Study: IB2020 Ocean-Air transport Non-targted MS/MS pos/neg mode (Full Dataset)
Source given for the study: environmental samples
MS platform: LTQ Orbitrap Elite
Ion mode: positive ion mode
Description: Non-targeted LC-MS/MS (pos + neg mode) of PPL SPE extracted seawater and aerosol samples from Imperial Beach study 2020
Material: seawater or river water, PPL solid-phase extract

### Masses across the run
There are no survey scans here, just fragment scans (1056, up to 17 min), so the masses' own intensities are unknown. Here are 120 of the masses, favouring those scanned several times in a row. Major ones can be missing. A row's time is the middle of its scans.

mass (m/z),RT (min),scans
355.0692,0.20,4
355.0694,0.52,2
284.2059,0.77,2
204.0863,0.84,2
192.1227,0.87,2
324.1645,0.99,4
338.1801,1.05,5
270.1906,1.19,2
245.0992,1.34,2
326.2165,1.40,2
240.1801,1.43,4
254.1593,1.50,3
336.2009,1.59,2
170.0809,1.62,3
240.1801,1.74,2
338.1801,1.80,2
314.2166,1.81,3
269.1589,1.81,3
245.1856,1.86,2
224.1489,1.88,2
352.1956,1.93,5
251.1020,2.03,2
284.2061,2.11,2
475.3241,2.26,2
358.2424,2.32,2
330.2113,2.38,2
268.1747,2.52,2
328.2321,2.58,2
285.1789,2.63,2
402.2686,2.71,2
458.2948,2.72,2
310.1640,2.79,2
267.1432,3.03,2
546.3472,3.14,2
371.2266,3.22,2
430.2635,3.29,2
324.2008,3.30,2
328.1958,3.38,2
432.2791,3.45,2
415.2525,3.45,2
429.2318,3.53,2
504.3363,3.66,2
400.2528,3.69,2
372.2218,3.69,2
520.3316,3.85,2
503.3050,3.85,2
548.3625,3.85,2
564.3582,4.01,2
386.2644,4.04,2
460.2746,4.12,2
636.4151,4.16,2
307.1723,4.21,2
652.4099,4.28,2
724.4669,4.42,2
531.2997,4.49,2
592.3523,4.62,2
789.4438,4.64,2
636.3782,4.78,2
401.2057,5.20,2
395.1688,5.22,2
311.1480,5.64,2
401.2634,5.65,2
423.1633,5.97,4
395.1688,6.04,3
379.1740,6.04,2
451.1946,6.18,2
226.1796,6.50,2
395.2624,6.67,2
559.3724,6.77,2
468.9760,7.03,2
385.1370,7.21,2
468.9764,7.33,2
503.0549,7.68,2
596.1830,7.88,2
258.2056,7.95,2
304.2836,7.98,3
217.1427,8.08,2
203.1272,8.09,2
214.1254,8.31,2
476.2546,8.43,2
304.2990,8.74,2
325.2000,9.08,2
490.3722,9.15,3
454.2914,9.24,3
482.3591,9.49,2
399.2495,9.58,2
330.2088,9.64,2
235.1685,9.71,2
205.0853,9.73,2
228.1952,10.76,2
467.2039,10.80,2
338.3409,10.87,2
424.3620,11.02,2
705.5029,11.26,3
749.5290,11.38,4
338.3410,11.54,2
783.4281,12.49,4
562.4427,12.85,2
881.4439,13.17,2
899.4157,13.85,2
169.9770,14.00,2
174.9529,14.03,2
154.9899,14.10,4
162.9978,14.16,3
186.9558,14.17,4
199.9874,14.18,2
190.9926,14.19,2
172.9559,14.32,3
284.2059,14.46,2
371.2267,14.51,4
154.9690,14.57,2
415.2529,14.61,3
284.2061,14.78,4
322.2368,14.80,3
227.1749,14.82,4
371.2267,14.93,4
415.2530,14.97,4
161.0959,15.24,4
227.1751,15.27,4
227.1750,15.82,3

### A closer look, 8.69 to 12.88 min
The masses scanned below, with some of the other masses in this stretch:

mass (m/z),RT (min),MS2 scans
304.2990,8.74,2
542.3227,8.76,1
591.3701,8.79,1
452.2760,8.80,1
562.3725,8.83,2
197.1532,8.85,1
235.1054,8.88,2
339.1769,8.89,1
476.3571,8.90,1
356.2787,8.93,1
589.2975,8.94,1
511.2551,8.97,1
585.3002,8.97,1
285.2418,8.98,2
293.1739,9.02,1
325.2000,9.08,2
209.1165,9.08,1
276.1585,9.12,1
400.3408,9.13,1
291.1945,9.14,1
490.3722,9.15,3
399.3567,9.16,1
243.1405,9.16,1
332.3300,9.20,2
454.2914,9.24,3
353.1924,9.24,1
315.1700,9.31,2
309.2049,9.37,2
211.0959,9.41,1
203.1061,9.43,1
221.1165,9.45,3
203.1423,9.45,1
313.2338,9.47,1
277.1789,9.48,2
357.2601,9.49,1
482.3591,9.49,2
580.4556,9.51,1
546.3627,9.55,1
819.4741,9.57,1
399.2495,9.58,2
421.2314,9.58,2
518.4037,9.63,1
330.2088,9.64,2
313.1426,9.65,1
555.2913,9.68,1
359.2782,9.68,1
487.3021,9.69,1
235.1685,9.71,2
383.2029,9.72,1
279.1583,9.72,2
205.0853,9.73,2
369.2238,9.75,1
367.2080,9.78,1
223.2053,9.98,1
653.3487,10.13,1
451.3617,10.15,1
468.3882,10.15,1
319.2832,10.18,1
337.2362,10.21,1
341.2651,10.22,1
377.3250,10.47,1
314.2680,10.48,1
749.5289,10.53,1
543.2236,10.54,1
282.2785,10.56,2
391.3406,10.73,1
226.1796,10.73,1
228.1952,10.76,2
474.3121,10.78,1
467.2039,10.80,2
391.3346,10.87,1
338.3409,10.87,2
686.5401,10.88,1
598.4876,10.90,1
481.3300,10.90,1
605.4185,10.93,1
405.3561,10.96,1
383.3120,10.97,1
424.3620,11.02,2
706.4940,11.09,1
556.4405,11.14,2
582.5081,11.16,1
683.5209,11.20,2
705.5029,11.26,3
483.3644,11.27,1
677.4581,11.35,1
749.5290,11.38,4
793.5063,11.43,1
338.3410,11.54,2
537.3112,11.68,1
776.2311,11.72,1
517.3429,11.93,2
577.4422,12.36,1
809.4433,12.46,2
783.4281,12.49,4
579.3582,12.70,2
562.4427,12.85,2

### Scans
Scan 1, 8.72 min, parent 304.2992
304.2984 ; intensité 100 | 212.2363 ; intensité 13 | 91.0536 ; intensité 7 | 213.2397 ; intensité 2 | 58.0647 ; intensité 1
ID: Benzododecinium, CCCCCCCCCCCC[N+](C)(C)Cc1ccccc1 or a close isomer (C21H38N, [M]+). Class: Benzene and substituted derivatives.
Assigned peaks: 304.2984 C21H38N+ precursor | 212.2363 C14H30N+ | 91.0536 C7H7+ | 58.0647 C3H8N+

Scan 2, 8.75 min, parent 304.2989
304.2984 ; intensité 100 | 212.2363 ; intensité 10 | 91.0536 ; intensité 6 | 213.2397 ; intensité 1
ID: Benzododecinium, CCCCCCCCCCCC[N+](C)(C)Cc1ccccc1 or a close isomer (C21H38N, [M]+). Class: Benzene and substituted derivatives.
Assigned peaks: 304.2984 C21H38N+ precursor | 212.2363 C14H30N+ | 91.0536 C7H7+

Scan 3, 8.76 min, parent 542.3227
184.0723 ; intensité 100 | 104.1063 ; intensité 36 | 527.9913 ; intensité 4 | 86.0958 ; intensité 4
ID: [M+H]+ of LPC 20:5, C28H48NO7P (rule-based lipid annotation). Double-bond position and branching are not determined.
Assigned peaks: 184.0723 C5H15NO4P+ | 104.1063 C5H14NO+

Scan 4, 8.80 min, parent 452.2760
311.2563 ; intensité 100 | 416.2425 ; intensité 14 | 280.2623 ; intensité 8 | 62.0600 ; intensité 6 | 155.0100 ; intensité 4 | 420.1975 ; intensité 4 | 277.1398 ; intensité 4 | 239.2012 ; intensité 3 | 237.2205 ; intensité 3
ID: Level 3: LPE 16:1 | C21H42NO7P | [M+H]+.
Assigned peaks: 311.2563 C19H35O3+ | 280.2623 C18H34NO+ | 155.0100 C3H8O5P+ | 62.0600 C2H8NO+

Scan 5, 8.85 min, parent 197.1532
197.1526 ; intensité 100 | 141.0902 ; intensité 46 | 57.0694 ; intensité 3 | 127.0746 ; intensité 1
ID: C12H21O2+; most likely C12H20O2 as [M+H]+. No structure assigned.
Assigned peaks: 197.1526 C12H21O2+ precursor | 141.0902 C8H13O2+ | 57.0694 C4H9+

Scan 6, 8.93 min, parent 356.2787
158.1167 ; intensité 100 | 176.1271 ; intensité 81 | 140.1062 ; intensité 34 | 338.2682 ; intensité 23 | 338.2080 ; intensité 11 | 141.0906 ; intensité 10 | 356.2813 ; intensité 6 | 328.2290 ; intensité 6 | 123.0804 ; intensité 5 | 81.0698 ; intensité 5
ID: Composition C20H38NO4+; not identified further.
Assigned peaks: 356.2813 C20H38NO4+ precursor | 176.1271 C8H18NO3+ | 158.1167 C8H16NO2+ | 141.0906 C8H13O2+ | 140.1062 C8H14NO+ | 123.0804 C8H11O+ | 81.0698 C6H9+

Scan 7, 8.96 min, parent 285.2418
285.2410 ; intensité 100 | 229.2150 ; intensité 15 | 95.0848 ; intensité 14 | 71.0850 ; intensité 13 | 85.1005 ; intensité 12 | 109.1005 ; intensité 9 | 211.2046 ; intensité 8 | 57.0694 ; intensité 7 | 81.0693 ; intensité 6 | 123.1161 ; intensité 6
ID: Composition C17H33O3+; not identified further.
Assigned peaks: 285.2410 C17H33O3+ precursor | 229.2150 C14H29O2+ | 211.2046 C14H27O+ | 123.1161 C9H15+ | 109.1005 C8H13+ | 95.0848 C7H11+ | 85.1005 C6H13+ | 81.0693 C6H9+ | 71.0850 C5H11+ | 57.0694 C4H9+

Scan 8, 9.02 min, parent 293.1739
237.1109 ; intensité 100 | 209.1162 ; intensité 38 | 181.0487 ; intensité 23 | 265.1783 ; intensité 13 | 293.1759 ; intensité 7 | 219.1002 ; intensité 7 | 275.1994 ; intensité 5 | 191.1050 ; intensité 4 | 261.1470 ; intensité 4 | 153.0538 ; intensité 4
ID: C17H25O4+; most likely C17H24O4 as [M+H]+. No structure assigned.
Assigned peaks: 293.1759 C17H25O4+ precursor | 265.1783 C16H25O3+ | 261.1470 C16H21O3+ | 237.1109 C13H17O4+ | 219.1002 C13H15O3+ | 209.1162 C12H17O3+ | 191.1050 C12H15O2+ | 181.0487 C9H9O4+

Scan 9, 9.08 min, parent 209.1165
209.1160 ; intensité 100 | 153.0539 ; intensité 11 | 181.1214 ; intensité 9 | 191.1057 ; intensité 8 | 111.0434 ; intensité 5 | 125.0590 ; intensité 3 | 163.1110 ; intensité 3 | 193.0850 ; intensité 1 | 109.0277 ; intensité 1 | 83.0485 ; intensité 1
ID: Composition C12H17O3+; not identified further.
Assigned peaks: 209.1160 C12H17O3+ precursor | 193.0850 C11H13O3+ | 191.1057 C12H15O2+ | 181.1214 C11H17O2+ | 163.1110 C11H15O+ | 153.0539 C8H9O3+ | 125.0590 C7H9O2+ | 111.0434 C6H7O2+ | 109.0277 C6H5O2+ | 83.0485 C5H7O+

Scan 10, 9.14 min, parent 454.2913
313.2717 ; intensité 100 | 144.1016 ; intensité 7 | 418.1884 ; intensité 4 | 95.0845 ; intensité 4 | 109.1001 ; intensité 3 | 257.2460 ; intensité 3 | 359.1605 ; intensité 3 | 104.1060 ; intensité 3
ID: LPE 16:0, C21H44NO7P, [M+H]+; lysophosphatidylethanolamine by its class-specific fragments.
Assigned peaks: 313.2717 C19H37O3+ | 144.1016 C7H14NO2+

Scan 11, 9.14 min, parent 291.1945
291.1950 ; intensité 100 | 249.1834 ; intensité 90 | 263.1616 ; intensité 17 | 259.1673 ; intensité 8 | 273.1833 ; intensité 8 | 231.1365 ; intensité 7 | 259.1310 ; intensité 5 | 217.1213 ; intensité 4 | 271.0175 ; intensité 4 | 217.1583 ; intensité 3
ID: Composition C18H27O3+; not identified further.
Assigned peaks: 291.1950 C18H27O3+ precursor | 273.1833 C18H25O2+ | 263.1616 C16H23O3+ | 259.1673 C17H23O2+ | 249.1834 C16H25O2+ | 231.1365 C15H19O2+ | 217.1213 C14H17O2+

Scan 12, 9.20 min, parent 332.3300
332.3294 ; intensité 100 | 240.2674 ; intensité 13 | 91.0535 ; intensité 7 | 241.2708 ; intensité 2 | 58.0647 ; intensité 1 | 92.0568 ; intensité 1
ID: Benzyl-dimethyl-tetradecylammonium, CCCCCCCCCCCCCC[N+](C)(C)Cc1ccccc1 or a close isomer (C23H42N, [M]+). Class: Benzene and substituted derivatives.
Assigned peaks: 332.3294 C23H42N+ precursor | 240.2674 C16H34N+ | 91.0535 C7H7+ | 58.0647 C3H8N+

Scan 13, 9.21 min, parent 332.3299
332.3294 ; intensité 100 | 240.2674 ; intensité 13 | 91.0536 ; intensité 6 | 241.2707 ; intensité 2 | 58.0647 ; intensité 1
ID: Benzyl-dimethyl-tetradecylammonium, CCCCCCCCCCCCCC[N+](C)(C)Cc1ccccc1 or a close isomer (C23H42N, [M]+). Class: Benzene and substituted derivatives.
Assigned peaks: 332.3294 C23H42N+ precursor | 240.2674 C16H34N+ | 91.0536 C7H7+ | 58.0647 C3H8N+

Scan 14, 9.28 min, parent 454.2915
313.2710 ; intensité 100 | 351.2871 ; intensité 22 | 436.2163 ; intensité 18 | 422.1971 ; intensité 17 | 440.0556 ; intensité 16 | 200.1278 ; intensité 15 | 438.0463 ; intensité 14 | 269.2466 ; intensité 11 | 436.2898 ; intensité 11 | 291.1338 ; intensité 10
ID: Lipid: LPE 16:0 (C21H44NO7P, [M+H]+).
Assigned peaks: 313.2710 C19H37O3+ | 269.2466 C17H33O2+

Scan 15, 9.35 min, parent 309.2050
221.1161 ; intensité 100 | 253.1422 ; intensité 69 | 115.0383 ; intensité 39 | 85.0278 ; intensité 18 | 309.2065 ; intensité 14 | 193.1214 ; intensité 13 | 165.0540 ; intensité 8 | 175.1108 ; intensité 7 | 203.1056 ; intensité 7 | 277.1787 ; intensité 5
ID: Composition C18H29O4+; not identified further.
Assigned peaks: 309.2065 C18H29O4+ precursor | 277.1787 C17H25O3+ | 253.1422 C14H21O4+ | 221.1161 C13H17O3+ | 193.1214 C12H17O2+ | 175.1108 C12H15O+ | 165.0540 C9H9O3+ | 115.0383 C5H7O3+ | 85.0278 C4H5O2+

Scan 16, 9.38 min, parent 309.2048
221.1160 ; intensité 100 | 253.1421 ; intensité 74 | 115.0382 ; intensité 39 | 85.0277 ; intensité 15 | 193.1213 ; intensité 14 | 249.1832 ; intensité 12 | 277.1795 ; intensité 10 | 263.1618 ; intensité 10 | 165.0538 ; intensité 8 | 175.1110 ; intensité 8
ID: Composition C18H29O4+; not identified further.
Assigned peaks: 263.1618 C16H23O3+ | 253.1421 C14H21O4+ | 249.1832 C16H25O2+ | 221.1160 C13H17O3+ | 193.1213 C12H17O2+ | 175.1110 C12H15O+ | 165.0538 C9H9O3+ | 115.0382 C5H7O3+ | 85.0277 C4H5O2+

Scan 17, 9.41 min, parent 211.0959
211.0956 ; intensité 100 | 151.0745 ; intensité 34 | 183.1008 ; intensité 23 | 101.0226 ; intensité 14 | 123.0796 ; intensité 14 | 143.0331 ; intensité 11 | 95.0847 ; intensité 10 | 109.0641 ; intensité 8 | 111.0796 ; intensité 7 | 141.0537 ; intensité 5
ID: Composition C11H15O4+; not identified further.
Assigned peaks: 211.0956 C11H15O4+ precursor | 183.1008 C10H15O3+ | 151.0745 C9H11O2+ | 143.0331 C6H7O4+ | 141.0537 C7H9O3+ | 123.0796 C8H11O+ | 111.0796 C7H11O+ | 109.0641 C7H9O+ | 101.0226 C4H5O3+ | 95.0847 C7H11+

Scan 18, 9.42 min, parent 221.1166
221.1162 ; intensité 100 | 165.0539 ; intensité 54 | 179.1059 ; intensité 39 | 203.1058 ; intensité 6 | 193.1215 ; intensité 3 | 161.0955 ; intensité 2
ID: Composition C13H17O3+; not identified further.
Assigned peaks: 221.1162 C13H17O3+ precursor | 203.1058 C13H15O2+ | 193.1215 C12H17O2+ | 179.1059 C11H15O2+ | 165.0539 C9H9O3+

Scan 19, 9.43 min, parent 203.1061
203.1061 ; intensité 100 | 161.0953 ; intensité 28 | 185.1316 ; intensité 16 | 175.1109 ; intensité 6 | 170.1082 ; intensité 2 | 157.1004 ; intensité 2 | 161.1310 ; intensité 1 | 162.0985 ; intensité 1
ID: Composition C13H15O2+; not identified further.
Assigned peaks: 203.1061 C13H15O2+ precursor | 175.1109 C12H15O+ | 161.0953 C11H13O+ | 157.1004 C12H13+

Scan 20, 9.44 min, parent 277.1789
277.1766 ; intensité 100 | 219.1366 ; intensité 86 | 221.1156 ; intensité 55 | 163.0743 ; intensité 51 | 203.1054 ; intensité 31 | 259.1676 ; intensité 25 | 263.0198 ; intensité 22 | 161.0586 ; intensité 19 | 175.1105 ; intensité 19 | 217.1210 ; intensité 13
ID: Composition C17H25O3+; not identified further.
Assigned peaks: 277.1766 C17H25O3+ precursor | 259.1676 C17H23O2+ | 221.1156 C13H17O3+ | 219.1366 C14H19O2+ | 217.1210 C14H17O2+ | 203.1054 C13H15O2+ | 175.1105 C12H15O+ | 163.0743 C10H11O2+ | 161.0586 C10H9O2+

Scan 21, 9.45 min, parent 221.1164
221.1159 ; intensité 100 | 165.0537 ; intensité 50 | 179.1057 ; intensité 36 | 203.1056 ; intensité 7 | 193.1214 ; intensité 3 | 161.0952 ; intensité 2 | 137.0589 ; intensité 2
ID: Composition C13H17O3+; not identified further.
Assigned peaks: 221.1159 C13H17O3+ precursor | 203.1056 C13H15O2+ | 193.1214 C12H17O2+ | 179.1057 C11H15O2+ | 165.0537 C9H9O3+ | 161.0952 C11H13O+

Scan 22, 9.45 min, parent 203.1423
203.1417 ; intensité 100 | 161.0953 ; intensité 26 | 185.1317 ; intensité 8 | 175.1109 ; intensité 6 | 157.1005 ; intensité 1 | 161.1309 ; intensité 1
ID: Composition C14H19O+; not identified further.
Assigned peaks: 203.1417 C14H19O+ precursor | 185.1317 C14H17+ | 175.1109 C12H15O+ | 161.0953 C11H13O+

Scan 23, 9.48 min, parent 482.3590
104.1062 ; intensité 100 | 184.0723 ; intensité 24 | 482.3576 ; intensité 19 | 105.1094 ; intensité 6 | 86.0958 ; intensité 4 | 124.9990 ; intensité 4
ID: [M+H]+ of LPC O-16:0, C24H52NO6P; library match, given at the level the spectrum supports. Branching and the place of the chain on the backbone are not determined. (ether lysophosphatidylcholine).
Assigned peaks: 482.3576 C24H53NO6P+ precursor | 184.0723 C5H15NO4P+ | 124.9990 C2H6O4P+ | 104.1062 C5H14NO+ | 86.0958 C5H12N+

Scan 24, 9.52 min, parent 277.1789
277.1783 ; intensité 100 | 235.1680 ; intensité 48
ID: Composition C17H25O3+; not identified further.
Assigned peaks: 277.1783 C17H25O3+ precursor | 235.1680 C15H23O2+

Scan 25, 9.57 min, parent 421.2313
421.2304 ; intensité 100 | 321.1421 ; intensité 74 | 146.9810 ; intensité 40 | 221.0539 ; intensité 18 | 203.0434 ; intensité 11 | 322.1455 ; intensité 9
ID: Composition C18H39NaO7P+; not identified further. Class: Organic phosphoric acids and derivatives.
Assigned peaks: 421.2304 C18H39NaO7P+ precursor | 321.1421 C12H27NaO6P+ | 221.0539 C6H15NaO5P+ | 203.0434 C6H13NaO4P+ | 146.9810 C2H5NaO4P+

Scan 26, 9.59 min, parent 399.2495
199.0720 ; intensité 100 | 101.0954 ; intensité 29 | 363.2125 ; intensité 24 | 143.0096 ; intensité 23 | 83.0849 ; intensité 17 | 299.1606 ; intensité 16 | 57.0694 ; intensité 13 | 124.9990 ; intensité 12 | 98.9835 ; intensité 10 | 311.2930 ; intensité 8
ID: Tentative: Tri(butoxyethyl)phosphate (C18H39O7P, [M+H]+), C(COP(=O)(OCCOCCCC)OCCOCCCC)OCCCC, or a close isomer. Compound class: Organic phosphoric acids and derivatives.
Assigned peaks: 299.1606 C12H28O6P+ | 199.0720 C6H16O5P+ | 143.0096 C2H8O5P+ | 124.9990 C2H6O4P+ | 101.0954 C6H13O+ | 98.9835 H4O4P+ | 83.0849 C6H11+ | 57.0694 C4H9+

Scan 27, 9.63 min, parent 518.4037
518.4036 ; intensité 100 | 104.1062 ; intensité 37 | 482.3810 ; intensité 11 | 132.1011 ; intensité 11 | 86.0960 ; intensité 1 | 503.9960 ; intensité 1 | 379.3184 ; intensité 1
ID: [M+H]+ of C28H55NO7; a weak lead is LDGCC 18:0, CCCCCCCCCCCCCCCCCC(=O)OCC(O)COC(OCC[N+](C)(C)C)C(=O)[O-] or something close to it.
Assigned peaks: 518.4036 C28H56NO7+ precursor | 482.3810 C28H52NO5+ | 132.1011 C6H14NO2+ | 104.1062 C5H14NO+

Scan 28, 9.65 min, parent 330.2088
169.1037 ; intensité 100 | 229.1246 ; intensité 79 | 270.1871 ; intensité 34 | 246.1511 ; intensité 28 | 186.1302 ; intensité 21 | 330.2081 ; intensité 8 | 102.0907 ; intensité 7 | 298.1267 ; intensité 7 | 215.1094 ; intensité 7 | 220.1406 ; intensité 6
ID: C17H32NO3S+; most likely C17H31NO3S as [M+H]+. No structure assigned. Class: Carboxylic acids and derivatives.
Assigned peaks: 330.2081 C17H32NO3S+ precursor | 270.1871 C15H28NOS+ | 246.1511 C12H24NO2S+ | 229.1246 C12H21O2S+ | 215.1094 C11H19O2S+ | 186.1302 C10H20NS+ | 169.1037 C10H17S+ | 102.0907 C5H12NO+

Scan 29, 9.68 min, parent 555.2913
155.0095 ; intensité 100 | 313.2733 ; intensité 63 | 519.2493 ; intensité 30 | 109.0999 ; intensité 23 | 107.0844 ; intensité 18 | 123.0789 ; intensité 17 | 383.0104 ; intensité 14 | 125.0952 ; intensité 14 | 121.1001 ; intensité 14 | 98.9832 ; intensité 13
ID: Ion formula probably C30H44NaO8+.
Assigned peaks: 125.0952 C8H13O+ | 123.0789 C8H11O+ | 121.1001 C9H13+ | 109.0999 C8H13+ | 107.0844 C8H11+

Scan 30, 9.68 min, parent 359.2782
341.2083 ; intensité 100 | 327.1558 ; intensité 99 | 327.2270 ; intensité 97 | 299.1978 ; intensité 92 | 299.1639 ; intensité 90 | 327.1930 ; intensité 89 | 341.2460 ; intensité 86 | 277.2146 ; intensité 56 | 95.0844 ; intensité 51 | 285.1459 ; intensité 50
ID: Ion formula probably C20H39O5+. This scan alone may not settle the call.

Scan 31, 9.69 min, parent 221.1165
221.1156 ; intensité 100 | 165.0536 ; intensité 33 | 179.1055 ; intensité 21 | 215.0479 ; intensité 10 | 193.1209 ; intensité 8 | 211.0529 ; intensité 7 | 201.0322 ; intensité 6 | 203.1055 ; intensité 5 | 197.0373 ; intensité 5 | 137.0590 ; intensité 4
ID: Composition C13H17O3+; not identified further.
Assigned peaks: 221.1156 C13H17O3+ precursor | 203.1055 C13H15O2+ | 193.1209 C12H17O2+ | 179.1055 C11H15O2+ | 165.0536 C9H9O3+ | 137.0590 C8H9O2+

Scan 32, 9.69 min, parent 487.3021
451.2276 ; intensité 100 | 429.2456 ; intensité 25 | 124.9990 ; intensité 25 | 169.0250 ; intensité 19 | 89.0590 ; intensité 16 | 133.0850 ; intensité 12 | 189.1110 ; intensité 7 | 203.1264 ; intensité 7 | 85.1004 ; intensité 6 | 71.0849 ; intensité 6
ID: Composition C22H48O9P+; not identified further. This scan alone may not settle the call.

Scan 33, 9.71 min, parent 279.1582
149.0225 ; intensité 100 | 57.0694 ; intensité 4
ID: [M+H]+ of C16H22O4; a weak lead is Dibutyl phthalate, CCCCOC(=O)c1ccccc1C(=O)OCCCC or something close to it. Class: Benzene and substituted derivatives.
Assigned peaks: 149.0225 C8H5O3+ | 57.0694 C4H9+

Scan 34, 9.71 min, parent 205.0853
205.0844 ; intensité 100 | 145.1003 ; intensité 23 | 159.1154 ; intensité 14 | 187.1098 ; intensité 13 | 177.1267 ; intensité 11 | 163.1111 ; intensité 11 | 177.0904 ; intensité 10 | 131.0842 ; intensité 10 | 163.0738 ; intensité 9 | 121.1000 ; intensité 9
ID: Composition C12H13O3+; not identified further. This scan alone may not settle the call.
Assigned peaks: 205.0844 C12H13O3+ precursor | 177.0904 C11H13O2+ | 163.0738 C10H11O2+ | 131.0842 C10H11+ | 121.1000 C9H13+

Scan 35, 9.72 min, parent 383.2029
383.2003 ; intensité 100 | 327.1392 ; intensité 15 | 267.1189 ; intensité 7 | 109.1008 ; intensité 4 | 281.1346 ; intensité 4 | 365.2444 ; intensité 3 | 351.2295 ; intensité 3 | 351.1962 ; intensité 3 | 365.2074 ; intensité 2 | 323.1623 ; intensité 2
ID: Tentatively Tributyl citrate, CCCCOC(=O)CC(O)(CC(=O)OCCCC)C(=O)OCCCC (C18H32O7, [M+Na]+). Class: Carboxylic acids and derivatives.
Chance of each structure for C18H32O7 [M+Na]+: Tributyl citrate, CCCCOC(=O)CC(O)(CC(=O)OCCCC)C(=O)OCCCC, p=0.61 | tris(2-methylpropyl) 2-hydroxypropane-1,2,3-tricarboxylate, CC(C)COC(=O)CC(O)(CC(=O)OCC(C)C)C(=O)OCC(C)C, p=0.04 | not listed, p=0.35
Assigned peaks: 383.2003 C18H32NaO7+ precursor | 327.1392 C14H24NaO7+ | 281.1346 C13H22NaO5+ | 267.1189 C12H20NaO5+ | 109.1008 C8H13+

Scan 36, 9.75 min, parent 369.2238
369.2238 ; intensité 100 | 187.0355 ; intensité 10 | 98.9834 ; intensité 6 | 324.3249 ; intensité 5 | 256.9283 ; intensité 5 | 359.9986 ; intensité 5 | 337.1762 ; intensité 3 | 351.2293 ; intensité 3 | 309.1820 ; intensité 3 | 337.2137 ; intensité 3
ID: Ion formula probably C18H34NaO6+.

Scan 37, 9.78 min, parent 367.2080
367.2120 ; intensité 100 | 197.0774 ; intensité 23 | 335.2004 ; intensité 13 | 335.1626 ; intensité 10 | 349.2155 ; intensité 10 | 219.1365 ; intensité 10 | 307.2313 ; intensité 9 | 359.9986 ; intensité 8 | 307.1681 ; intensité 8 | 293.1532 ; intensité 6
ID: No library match. No confident formula.

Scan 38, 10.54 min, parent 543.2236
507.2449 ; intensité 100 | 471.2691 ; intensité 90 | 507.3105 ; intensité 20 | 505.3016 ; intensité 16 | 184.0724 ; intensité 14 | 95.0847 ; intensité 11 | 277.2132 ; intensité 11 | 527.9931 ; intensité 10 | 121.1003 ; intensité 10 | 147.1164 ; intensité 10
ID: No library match. No confident formula. Neutral losses: HCl to 507.2449. Low-mass fragments fit 121.1003 C9H13+, 95.0847 C7H11+.

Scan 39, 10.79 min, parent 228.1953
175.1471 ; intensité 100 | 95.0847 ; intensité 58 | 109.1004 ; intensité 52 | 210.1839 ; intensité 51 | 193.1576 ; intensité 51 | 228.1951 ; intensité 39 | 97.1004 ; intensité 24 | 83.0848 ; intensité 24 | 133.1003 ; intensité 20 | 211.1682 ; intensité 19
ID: Composition C13H26NO2+; not identified further. Class: Fatty Acyls.
Assigned peaks: 228.1951 C13H26NO2+ precursor | 211.1682 C13H23O2+ | 210.1839 C13H24NO+ | 193.1576 C13H21O+ | 175.1471 C13H19+ | 133.1003 C10H13+ | 109.1004 C8H13+ | 97.1004 C7H13+ | 95.0847 C7H11+ | 83.0848 C6H11+

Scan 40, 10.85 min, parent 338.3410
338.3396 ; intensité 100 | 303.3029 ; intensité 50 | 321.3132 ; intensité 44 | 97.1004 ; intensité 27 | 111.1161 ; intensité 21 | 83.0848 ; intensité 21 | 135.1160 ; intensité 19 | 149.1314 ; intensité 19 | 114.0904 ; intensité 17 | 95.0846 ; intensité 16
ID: FA 22:1 amide, C22H43NO, [M+H]+ (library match). Belongs to fatty acid amide.
Assigned peaks: 338.3396 C22H44NO+ precursor | 321.3132 C22H41O+ | 303.3029 C22H39+ | 149.1314 C11H17+ | 135.1160 C10H15+ | 114.0904 C6H12NO+ | 111.1161 C8H15+ | 97.1004 C7H13+ | 95.0846 C7H11+ | 83.0848 C6H11+

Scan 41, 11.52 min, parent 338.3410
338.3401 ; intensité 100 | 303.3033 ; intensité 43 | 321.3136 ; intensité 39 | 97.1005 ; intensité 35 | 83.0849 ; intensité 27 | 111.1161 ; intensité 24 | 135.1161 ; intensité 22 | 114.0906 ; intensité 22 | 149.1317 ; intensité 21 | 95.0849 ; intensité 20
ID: Lipid FA 22:1 amide (C22H43NO, [M+H]+), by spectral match. The chain is known only by its carbons and double bonds. Belongs to fatty acid amide.
Assigned peaks: 338.3401 C22H44NO+ precursor | 321.3136 C22H41O+ | 303.3033 C22H39+ | 149.1317 C11H17+ | 135.1161 C10H15+ | 114.0906 C6H12NO+ | 111.1161 C8H15+ | 97.1005 C7H13+ | 95.0849 C7H11+ | 83.0849 C6H11+

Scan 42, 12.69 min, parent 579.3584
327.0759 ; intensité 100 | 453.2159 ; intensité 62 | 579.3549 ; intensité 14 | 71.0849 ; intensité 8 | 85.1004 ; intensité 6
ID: C36H52O4P+; most likely C36H51O4P as [M+H]+. No structure assigned. Class: Organic phosphoric acids and derivatives.
Chance of each structure for C36H51O4P [M+H]+: bis(4-nonylphenyl) phenyl phosphate, CCCCCCCCCc1ccc(OP(=O)(Oc2ccccc2)Oc2ccc(CCCCCCCCC)cc2)cc1, p=0.05 | bis(2-nonylphenyl) phenyl phosphate, CCCCCCCCCc1ccccc1OP(=O)(Oc1ccccc1)Oc1ccccc1CCCCCCCCC, p=0.05 | not listed, p=0.90
Assigned peaks: 579.3549 C36H52O4P+ precursor | 453.2159 C27H34O4P+ | 327.0759 C18H16O4P+ | 85.1004 C6H13+ | 71.0849 C5H11+

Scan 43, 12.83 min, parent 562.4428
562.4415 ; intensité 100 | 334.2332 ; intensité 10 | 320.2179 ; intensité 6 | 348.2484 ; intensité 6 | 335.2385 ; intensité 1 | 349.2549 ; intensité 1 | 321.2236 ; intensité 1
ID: C32H61NNaO5+; most likely C32H61NO5 as [M+Na]+. No structure assigned. Class: Carboxylic acids and derivatives.
Chance of each structure for C32H61NO5 [M+Na]+: 2-(8-tetradecanoyloxyhexadecanoylamino)acetic acid, CCCCCCCCCCCCCC(=O)OC(CCCCCCCC)CCCCCCC(=O)NCC(=O)O, p=0.14 | CC(C)CCCCCCCCCCC(=O)OC(CCCCCCCCCCC(C)C)CC(=O)NCC(=O)O, p=0.07 | CCCCCCCCCCCCCC(=O)OC(CCCCCCCCCCCCC)CC(=O)NCC(=O)O (in silico), p=0.06 | not listed, p=0.73
Assigned peaks: 562.4415 C32H61NNaO5+ precursor | 348.2484 C19H35NNaO3+ | 334.2332 C18H33NNaO3+ | 320.2179 C17H31NNaO3+

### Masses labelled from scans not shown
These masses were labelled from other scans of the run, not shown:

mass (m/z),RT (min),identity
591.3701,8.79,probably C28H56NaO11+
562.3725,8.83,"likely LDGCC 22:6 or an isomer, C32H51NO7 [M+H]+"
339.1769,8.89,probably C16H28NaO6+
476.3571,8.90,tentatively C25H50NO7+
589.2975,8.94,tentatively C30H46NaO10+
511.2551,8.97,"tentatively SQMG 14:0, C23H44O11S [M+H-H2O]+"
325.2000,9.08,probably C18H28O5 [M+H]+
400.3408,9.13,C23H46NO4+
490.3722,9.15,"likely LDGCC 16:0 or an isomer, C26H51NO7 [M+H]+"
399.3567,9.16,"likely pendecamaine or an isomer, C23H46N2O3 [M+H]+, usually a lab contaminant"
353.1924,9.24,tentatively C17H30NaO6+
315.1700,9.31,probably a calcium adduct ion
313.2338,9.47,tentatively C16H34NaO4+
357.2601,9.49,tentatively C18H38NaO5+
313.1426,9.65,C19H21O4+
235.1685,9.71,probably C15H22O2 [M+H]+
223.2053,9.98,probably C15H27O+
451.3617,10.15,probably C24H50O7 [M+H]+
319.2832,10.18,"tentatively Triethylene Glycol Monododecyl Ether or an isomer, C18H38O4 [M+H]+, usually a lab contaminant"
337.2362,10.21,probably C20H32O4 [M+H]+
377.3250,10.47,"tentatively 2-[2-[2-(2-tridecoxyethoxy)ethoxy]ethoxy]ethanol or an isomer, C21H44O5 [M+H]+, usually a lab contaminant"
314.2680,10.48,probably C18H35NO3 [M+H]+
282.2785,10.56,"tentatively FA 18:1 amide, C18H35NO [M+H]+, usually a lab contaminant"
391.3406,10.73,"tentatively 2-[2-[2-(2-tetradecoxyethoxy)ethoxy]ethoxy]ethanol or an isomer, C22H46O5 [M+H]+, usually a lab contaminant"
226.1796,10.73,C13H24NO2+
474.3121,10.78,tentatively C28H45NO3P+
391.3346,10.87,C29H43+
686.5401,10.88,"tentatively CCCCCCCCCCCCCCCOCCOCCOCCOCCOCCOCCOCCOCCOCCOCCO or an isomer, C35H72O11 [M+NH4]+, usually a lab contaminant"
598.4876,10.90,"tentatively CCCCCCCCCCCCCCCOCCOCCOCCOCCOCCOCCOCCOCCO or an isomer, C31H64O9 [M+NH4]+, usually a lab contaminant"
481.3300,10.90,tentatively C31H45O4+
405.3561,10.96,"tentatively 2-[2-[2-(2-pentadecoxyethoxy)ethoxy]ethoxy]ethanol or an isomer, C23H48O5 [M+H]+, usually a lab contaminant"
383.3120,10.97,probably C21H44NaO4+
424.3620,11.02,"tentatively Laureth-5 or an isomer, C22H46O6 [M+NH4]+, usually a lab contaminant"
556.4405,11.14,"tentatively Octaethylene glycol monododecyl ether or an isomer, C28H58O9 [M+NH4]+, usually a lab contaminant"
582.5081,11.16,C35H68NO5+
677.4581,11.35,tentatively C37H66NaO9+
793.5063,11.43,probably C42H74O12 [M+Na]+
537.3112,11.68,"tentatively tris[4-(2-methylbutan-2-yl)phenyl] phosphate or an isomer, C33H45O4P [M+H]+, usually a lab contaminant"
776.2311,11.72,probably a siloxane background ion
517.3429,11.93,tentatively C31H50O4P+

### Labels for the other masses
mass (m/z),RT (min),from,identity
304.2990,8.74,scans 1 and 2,"Benzododecinium or an isomer, C21H38N [M]+, usually a lab contaminant"
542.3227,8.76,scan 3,"LPC 20:5, C28H48NO7P [M+H]+"
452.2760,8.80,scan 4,"LPE 16:1, C21H42NO7P [M+H]+"
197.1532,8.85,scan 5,probably C12H20O2 [M+H]+
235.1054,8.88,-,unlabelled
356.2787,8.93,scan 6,C20H38NO4+
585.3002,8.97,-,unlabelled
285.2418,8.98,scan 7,C17H33O3+
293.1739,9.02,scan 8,probably C17H24O4 [M+H]+
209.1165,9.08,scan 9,C12H17O3+
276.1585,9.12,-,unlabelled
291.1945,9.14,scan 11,C18H27O3+
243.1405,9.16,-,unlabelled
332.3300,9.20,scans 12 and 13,"Benzyl-dimethyl-tetradecylammonium or an isomer, C23H42N [M]+, usually a lab contaminant"
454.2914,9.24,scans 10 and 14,"LPE 16:0, C21H44NO7P [M+H]+"
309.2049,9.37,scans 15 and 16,C18H29O4+
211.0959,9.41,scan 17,C11H15O4+
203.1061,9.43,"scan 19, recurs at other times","C13H15O2+ (perhaps background, or a peak's tail)"
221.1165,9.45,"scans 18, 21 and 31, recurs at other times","C13H17O3+ (perhaps background, or a peak's tail)"
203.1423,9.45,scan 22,C14H19O+
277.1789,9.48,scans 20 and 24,C17H25O3+
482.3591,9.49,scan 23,"putatively LPC O-16:0, C24H52NO6P [M+H]+"
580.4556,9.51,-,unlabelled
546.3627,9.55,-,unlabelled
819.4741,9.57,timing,"probably [2M+Na]+ of the molecule that gives 399.2495 (tentatively Tri(butoxyethyl)phosphate or an isomer), usually a lab contaminant"
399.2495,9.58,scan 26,"tentatively Tri(butoxyethyl)phosphate or an isomer, C18H39O7P [M+H]+, usually a lab contaminant"
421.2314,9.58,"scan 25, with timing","probably [M+Na]+ of the molecule that gives 399.2495 (tentatively Tri(butoxyethyl)phosphate or an isomer), usually a lab contaminant"
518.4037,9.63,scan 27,"tentatively LDGCC 18:0 or an isomer, C28H55NO7 [M+H]+"
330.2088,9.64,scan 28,probably C17H31NO3S [M+H]+
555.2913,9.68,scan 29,tentatively C30H44NaO8+
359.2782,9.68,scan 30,tentatively C20H39O5+
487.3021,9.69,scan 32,probably C22H48O9P+
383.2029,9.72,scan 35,"tentatively Tributyl citrate, C18H32O7 [M+Na]+, usually a lab contaminant"
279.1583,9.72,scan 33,"tentatively Dibutyl phthalate or an isomer, C16H22O4 [M+H]+, usually a lab contaminant"
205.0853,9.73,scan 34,probably C12H13O3+
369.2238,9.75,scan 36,tentatively C18H34NaO6+
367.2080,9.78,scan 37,unlabelled
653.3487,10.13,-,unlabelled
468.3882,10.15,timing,probably [M+NH4]+ of the molecule that gives 451.3617 (C24H50O7)
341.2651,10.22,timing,"probably [M+Na]+ of the molecule that gives 319.2832 (tentatively Triethylene Glycol Monododecyl Ether or an isomer), usually a lab contaminant"
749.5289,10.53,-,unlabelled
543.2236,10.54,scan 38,unlabelled
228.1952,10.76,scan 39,C13H26NO2+
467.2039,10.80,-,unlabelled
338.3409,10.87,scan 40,"putatively FA 22:1 amide, C22H43NO [M+H]+, usually a lab contaminant"
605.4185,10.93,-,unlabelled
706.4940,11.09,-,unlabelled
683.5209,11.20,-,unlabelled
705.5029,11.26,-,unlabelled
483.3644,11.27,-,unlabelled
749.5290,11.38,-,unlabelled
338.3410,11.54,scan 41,"putatively FA 22:1 amide, C22H43NO [M+H]+, usually a lab contaminant"
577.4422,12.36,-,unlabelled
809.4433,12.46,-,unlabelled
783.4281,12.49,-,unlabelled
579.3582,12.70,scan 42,probably C36H51O4P [M+H]+
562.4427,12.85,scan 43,probably C32H61NO5 [M+Na]+

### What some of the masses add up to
- At 9.58 min, 3 masses probably come from one molecule, tentatively Tri(butoxyethyl)phosphate or an isomer (C18H39O7P), usually a lab contaminant: 399.2495 [M+H]+, 421.2314 [M+Na]+ and 819.4741 [2M+Na]+.
- At 10.15 min, 2 masses probably come from one molecule, C24H50O7: 451.3617 [M+H]+ and 468.3882 [M+NH4]+.
- At 10.18 min, 2 masses probably come from one molecule, tentatively Triethylene Glycol Monododecyl Ether or an isomer (C18H38O4), usually a lab contaminant: 319.2832 [M+H]+ and 341.2651 [M+Na]+.